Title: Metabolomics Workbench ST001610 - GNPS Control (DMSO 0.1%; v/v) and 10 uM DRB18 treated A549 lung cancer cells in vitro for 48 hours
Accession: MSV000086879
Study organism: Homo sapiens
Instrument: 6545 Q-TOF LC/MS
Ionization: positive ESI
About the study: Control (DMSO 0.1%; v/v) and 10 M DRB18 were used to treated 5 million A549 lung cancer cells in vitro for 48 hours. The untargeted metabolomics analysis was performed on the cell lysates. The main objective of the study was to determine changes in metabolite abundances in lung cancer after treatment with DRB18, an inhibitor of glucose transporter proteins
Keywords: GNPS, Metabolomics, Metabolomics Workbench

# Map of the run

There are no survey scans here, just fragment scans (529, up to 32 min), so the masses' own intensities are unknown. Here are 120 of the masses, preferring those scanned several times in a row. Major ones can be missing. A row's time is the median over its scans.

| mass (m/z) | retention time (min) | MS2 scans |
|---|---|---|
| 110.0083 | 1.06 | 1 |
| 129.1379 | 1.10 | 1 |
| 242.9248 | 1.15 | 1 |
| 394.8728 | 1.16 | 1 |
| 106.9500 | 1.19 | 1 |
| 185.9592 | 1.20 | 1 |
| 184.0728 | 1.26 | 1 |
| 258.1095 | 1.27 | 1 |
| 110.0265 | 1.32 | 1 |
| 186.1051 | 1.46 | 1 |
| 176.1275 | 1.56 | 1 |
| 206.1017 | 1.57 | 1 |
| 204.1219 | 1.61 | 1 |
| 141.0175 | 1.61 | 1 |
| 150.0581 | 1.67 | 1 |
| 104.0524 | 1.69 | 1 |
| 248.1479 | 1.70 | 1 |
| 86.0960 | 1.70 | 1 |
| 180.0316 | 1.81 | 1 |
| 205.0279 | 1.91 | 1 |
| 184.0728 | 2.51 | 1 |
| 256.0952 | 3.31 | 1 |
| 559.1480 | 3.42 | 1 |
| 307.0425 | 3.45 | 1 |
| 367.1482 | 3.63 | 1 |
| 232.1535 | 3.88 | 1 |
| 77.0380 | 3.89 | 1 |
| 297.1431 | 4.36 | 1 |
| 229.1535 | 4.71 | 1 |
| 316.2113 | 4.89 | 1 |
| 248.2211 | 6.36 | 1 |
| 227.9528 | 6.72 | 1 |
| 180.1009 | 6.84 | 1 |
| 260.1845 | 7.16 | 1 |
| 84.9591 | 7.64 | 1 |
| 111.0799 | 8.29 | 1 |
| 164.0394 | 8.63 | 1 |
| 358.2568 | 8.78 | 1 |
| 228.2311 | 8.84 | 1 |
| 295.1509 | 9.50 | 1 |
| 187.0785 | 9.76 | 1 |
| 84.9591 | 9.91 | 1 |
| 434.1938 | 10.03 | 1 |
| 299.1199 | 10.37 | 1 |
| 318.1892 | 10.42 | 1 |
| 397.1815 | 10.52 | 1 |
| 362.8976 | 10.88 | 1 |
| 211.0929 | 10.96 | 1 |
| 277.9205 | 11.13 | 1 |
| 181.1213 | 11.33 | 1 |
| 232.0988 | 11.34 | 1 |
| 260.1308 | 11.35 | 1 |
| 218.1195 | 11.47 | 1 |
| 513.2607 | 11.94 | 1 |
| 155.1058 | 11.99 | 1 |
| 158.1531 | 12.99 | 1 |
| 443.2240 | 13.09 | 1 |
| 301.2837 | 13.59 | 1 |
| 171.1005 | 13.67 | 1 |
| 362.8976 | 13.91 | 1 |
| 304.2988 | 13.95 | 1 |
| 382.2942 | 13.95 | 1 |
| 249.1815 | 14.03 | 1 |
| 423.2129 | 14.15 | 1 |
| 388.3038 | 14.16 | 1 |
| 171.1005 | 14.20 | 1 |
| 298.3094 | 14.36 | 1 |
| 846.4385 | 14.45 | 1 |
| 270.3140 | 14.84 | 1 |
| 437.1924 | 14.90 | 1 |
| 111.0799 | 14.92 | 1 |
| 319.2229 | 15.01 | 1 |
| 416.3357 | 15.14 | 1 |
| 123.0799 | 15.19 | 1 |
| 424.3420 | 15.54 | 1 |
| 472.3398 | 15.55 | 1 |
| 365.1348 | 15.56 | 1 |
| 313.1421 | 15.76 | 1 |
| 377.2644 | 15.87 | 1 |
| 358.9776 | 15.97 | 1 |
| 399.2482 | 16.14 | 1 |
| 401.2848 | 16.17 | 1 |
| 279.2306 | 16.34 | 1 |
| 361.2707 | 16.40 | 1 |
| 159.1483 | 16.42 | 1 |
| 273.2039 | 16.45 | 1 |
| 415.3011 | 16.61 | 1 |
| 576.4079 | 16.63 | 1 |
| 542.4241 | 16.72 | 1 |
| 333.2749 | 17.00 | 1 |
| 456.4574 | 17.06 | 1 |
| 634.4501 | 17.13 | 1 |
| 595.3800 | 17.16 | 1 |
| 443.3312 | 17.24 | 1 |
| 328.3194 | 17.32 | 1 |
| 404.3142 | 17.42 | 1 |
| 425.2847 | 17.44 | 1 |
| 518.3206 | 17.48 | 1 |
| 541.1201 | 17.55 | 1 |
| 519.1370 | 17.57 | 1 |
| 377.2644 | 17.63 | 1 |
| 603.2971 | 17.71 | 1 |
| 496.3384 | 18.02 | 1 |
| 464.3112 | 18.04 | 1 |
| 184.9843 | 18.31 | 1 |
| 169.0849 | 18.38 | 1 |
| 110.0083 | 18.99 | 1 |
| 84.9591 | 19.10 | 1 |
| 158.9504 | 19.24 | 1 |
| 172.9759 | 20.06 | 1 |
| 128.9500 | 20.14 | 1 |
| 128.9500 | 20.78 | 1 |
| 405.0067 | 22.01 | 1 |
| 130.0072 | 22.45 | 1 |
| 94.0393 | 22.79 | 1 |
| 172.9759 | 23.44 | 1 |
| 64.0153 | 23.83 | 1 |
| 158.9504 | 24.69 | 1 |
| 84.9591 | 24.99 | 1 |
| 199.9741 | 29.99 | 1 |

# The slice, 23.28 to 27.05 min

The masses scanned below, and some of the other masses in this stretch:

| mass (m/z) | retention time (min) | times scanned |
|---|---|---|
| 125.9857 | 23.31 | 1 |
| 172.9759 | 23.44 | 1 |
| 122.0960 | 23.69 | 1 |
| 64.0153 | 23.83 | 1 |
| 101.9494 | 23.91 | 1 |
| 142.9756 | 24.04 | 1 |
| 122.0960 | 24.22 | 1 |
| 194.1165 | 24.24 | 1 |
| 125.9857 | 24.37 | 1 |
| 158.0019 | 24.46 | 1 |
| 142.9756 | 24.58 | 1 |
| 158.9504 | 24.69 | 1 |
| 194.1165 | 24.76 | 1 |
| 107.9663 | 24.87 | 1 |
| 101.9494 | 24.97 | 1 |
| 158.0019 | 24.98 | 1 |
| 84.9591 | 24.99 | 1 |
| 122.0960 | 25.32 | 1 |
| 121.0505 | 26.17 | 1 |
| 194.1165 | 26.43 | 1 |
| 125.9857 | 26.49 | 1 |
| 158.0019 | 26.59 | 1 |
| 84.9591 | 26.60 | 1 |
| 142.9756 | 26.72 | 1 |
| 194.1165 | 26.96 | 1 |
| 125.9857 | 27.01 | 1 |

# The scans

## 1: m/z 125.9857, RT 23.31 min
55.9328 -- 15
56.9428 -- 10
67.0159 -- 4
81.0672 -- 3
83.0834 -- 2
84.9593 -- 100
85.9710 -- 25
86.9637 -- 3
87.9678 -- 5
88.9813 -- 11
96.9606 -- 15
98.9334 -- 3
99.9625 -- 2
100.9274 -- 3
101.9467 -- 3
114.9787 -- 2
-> Reads as inorganic or metal-containing ion. Estimated probability 0.80.

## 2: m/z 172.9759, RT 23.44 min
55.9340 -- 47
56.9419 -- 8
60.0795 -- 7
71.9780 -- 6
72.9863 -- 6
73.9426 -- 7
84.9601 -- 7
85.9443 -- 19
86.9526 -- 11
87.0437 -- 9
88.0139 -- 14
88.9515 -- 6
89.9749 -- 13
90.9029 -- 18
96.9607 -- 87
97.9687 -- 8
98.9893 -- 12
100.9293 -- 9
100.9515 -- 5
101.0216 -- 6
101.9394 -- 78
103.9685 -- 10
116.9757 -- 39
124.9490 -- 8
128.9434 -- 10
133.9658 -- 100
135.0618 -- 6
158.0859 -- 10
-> Reads as inorganic or metal-containing ion. Estimated probability 0.80.

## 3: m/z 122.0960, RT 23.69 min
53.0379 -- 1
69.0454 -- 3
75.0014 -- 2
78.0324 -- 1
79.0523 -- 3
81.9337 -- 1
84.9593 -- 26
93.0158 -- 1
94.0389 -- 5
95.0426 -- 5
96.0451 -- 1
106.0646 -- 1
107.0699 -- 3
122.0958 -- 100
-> Ion formula probably C8H12N+.

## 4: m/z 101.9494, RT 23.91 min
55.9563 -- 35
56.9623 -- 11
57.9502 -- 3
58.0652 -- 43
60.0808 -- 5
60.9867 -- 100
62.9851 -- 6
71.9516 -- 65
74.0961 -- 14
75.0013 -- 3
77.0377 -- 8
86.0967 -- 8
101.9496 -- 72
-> Reads as inorganic or metal-containing ion. Estimated probability 0.80.

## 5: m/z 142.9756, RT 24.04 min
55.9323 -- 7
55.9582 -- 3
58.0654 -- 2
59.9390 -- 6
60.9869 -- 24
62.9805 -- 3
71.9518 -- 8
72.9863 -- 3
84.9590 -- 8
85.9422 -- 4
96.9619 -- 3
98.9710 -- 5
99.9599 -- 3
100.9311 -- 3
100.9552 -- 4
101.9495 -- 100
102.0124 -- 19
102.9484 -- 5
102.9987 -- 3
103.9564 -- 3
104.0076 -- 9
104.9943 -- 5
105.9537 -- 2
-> Reads as inorganic or metal-containing ion. Estimated probability 0.80.

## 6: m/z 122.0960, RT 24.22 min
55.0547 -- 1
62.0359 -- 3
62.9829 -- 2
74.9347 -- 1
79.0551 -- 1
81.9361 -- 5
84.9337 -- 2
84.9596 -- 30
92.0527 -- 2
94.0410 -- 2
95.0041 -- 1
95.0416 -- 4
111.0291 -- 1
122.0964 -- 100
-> Ion formula probably C8H12N+.

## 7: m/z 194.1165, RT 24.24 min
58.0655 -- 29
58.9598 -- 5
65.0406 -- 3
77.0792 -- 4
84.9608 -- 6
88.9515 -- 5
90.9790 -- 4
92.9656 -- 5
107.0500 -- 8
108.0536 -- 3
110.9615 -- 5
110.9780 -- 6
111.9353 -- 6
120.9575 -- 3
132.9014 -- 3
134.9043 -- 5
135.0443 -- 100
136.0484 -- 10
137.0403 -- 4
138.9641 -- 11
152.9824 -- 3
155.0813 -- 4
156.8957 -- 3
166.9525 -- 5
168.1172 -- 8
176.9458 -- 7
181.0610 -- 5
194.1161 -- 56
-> Ion C11H16NO2+, likely [M+H]+ of C11H15NO2; structure open. Estimated probability 0.90.
Fragment ions: 58.0655 = C3H8N+; 107.0500 = C7H7O+ loss of C4H9NO; 135.0443 = C8H7O2+ loss of C3H9N; 194.1161 = precursor

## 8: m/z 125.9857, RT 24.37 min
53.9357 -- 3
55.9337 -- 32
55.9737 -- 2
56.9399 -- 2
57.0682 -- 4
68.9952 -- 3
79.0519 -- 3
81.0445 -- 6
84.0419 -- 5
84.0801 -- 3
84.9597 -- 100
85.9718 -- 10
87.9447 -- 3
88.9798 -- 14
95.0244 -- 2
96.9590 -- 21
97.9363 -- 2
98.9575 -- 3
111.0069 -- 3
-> Reads as inorganic or metal-containing ion. Estimated probability 0.80.

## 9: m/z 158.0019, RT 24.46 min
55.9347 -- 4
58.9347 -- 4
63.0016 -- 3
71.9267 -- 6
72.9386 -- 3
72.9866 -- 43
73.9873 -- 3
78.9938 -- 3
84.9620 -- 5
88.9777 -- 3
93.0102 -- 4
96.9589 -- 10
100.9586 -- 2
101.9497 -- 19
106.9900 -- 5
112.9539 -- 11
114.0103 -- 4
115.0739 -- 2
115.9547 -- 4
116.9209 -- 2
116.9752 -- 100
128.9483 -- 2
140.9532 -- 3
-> Reads as inorganic or metal-containing ion. Estimated probability 0.80.

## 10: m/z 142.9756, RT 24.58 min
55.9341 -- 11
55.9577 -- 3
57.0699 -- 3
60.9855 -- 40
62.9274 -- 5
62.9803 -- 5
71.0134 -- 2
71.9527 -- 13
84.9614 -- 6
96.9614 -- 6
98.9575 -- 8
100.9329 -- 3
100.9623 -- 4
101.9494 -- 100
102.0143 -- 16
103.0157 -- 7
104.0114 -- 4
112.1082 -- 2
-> Reads as inorganic or metal-containing ion. Estimated probability 0.80.

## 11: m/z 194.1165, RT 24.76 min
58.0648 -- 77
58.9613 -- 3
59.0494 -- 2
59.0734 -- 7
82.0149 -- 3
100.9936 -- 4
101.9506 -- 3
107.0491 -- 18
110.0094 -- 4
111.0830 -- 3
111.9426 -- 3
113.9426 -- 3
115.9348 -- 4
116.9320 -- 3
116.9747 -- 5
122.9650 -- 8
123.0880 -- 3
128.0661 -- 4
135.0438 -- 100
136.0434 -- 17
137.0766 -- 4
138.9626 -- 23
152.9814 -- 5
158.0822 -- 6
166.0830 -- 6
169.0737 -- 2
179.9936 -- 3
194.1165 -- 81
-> Ion C11H16NO2+, likely [M+H]+ of C11H15NO2; structure open. Estimated probability 0.86.
Fragment ions: 58.0648 = C3H8N+; 107.0491 = C7H7O+ loss of C4H9NO; 135.0438 = C8H7O2+ loss of C3H9N; 194.1165 = precursor

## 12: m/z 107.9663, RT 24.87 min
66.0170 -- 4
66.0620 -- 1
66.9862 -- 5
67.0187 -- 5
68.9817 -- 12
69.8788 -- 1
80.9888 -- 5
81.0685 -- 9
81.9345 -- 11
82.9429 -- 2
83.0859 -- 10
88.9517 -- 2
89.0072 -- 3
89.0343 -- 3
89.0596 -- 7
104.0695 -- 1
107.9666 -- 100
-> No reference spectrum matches. No confident formula.

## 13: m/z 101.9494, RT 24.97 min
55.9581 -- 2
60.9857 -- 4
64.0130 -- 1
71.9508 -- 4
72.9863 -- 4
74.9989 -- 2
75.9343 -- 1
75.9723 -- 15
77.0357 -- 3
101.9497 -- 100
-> Reads as inorganic or metal-containing ion. Estimated probability 0.80.

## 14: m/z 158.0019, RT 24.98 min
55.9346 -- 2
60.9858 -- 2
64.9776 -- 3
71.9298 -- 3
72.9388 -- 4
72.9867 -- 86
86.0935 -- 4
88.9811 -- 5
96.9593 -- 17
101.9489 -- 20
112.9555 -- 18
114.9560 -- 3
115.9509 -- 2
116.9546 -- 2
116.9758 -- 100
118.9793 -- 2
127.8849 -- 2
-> Reads as inorganic or metal-containing ion. Estimated probability 0.80.

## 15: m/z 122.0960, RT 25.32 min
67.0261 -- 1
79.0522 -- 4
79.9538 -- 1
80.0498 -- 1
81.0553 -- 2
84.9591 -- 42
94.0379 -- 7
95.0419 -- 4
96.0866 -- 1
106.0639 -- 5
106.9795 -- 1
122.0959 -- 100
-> Ion C8H12N+, likely [M+H]+ of C8H11N; structure open.

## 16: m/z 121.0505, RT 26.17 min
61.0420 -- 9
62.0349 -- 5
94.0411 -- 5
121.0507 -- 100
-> Ion formula probably C5H5N4+.

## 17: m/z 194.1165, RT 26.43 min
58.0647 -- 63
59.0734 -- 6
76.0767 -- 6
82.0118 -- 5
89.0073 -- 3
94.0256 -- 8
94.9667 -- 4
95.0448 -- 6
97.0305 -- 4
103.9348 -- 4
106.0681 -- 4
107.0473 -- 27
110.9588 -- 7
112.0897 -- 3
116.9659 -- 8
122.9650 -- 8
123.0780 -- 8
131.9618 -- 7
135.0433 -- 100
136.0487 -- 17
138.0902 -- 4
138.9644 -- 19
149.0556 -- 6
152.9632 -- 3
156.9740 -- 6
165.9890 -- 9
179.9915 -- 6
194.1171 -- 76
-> Ion C11H16NO2+, likely [M+H]+ of C11H15NO2; structure open. Estimated probability 0.82.
Fragment ions: 58.0647 = C3H8N+; 76.0767 = C3H10NO+; 135.0433 = C8H7O2+ loss of C3H9N; 194.1171 = precursor

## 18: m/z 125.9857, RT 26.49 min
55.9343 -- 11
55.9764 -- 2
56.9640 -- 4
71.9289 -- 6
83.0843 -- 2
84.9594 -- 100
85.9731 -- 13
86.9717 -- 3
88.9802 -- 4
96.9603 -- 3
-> Reads as inorganic or metal-containing ion. Estimated probability 0.80.

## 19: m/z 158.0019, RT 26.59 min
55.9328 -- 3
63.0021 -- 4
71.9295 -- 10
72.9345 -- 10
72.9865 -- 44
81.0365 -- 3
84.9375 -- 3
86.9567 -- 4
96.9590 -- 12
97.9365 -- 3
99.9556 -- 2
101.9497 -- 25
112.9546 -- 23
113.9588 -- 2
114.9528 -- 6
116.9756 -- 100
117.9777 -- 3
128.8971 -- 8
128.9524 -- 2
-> Reads as inorganic or metal-containing ion. Estimated probability 0.80.

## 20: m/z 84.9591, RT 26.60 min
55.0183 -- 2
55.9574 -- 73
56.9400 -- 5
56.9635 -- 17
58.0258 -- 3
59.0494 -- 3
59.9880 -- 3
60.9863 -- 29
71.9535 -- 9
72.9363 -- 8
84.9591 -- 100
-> Reads as inorganic or metal-containing ion. Estimated probability 0.80.

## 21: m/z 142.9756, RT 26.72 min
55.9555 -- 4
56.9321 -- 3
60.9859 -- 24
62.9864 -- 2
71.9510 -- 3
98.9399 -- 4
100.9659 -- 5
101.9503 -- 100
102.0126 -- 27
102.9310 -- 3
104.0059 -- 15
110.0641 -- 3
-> Reads as inorganic or metal-containing ion. Estimated probability 0.80.

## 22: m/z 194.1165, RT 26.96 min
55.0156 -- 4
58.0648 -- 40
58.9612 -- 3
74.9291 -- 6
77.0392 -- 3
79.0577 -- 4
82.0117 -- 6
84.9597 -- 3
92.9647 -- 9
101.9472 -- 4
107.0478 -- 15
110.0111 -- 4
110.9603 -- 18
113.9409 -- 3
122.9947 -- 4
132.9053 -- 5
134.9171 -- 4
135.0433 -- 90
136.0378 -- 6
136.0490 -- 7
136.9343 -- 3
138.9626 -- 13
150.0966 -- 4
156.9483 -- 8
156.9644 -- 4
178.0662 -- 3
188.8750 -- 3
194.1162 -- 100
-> Ion C11H16NO2+, likely [M+H]+ of C11H15NO2; structure open. Estimated probability 0.89.
Fragment ions: 58.0648 = C3H8N+; 107.0478 = C7H7O+ loss of C4H9NO; 135.0433 = C8H7O2+ loss of C3H9N; 194.1162 = precursor

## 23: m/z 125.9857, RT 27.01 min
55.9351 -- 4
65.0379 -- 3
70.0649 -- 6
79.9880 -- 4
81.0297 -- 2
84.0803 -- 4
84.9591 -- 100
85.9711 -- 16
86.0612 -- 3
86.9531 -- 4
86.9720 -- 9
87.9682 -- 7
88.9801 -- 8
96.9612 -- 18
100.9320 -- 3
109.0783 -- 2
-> Reads as inorganic or metal-containing ion. Estimated probability 0.80.

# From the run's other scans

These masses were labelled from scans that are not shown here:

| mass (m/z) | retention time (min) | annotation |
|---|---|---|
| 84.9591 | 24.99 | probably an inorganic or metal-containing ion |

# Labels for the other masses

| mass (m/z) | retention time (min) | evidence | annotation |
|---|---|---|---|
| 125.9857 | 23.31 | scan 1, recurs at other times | probably an inorganic or metal-containing ion (perhaps background, or a peak's tail) |
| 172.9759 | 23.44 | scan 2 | probably an inorganic or metal-containing ion |
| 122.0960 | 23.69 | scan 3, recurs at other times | tentatively C8H12N+ (perhaps background, or a peak's tail) |
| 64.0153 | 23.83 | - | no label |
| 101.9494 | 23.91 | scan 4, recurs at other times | probably an inorganic or metal-containing ion (perhaps background, or a peak's tail) |
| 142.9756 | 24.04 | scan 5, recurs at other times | probably an inorganic or metal-containing ion (perhaps background, or a peak's tail) |
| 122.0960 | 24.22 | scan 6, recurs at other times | tentatively C8H12N+ (perhaps background, or a peak's tail) |
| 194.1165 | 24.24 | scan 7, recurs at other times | probably C11H15NO2 [M+H]+ (perhaps background, or a peak's tail) |
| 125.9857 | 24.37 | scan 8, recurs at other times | probably an inorganic or metal-containing ion (perhaps background, or a peak's tail) |
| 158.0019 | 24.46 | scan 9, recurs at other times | probably an inorganic or metal-containing ion (perhaps background, or a peak's tail) |
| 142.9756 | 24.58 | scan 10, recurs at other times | probably an inorganic or metal-containing ion (perhaps background, or a peak's tail) |
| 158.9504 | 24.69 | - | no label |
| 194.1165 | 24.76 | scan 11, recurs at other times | probably C11H15NO2 [M+H]+ (perhaps background, or a peak's tail) |
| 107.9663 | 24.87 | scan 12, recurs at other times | no label (perhaps background, or a peak's tail) |
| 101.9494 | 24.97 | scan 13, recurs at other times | probably an inorganic or metal-containing ion (perhaps background, or a peak's tail) |
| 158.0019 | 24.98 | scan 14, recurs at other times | probably an inorganic or metal-containing ion (perhaps background, or a peak's tail) |
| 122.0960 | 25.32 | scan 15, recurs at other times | probably C8H11N [M+H]+ (perhaps background, or a peak's tail) |
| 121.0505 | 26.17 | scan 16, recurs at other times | tentatively C5H5N4+ (perhaps background, or a peak's tail) |
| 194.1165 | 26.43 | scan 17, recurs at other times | probably C11H15NO2 [M+H]+ (perhaps background, or a peak's tail) |
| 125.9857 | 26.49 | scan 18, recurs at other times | probably an inorganic or metal-containing ion (perhaps background, or a peak's tail) |
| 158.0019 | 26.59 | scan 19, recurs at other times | probably an inorganic or metal-containing ion (perhaps background, or a peak's tail) |
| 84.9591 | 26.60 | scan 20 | probably an inorganic or metal-containing ion |
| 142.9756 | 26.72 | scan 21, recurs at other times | probably an inorganic or metal-containing ion (perhaps background, or a peak's tail) |
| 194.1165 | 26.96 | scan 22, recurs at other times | probably C11H15NO2 [M+H]+ (perhaps background, or a peak's tail) |
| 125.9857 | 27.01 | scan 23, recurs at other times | probably an inorganic or metal-containing ion (perhaps background, or a peak's tail) |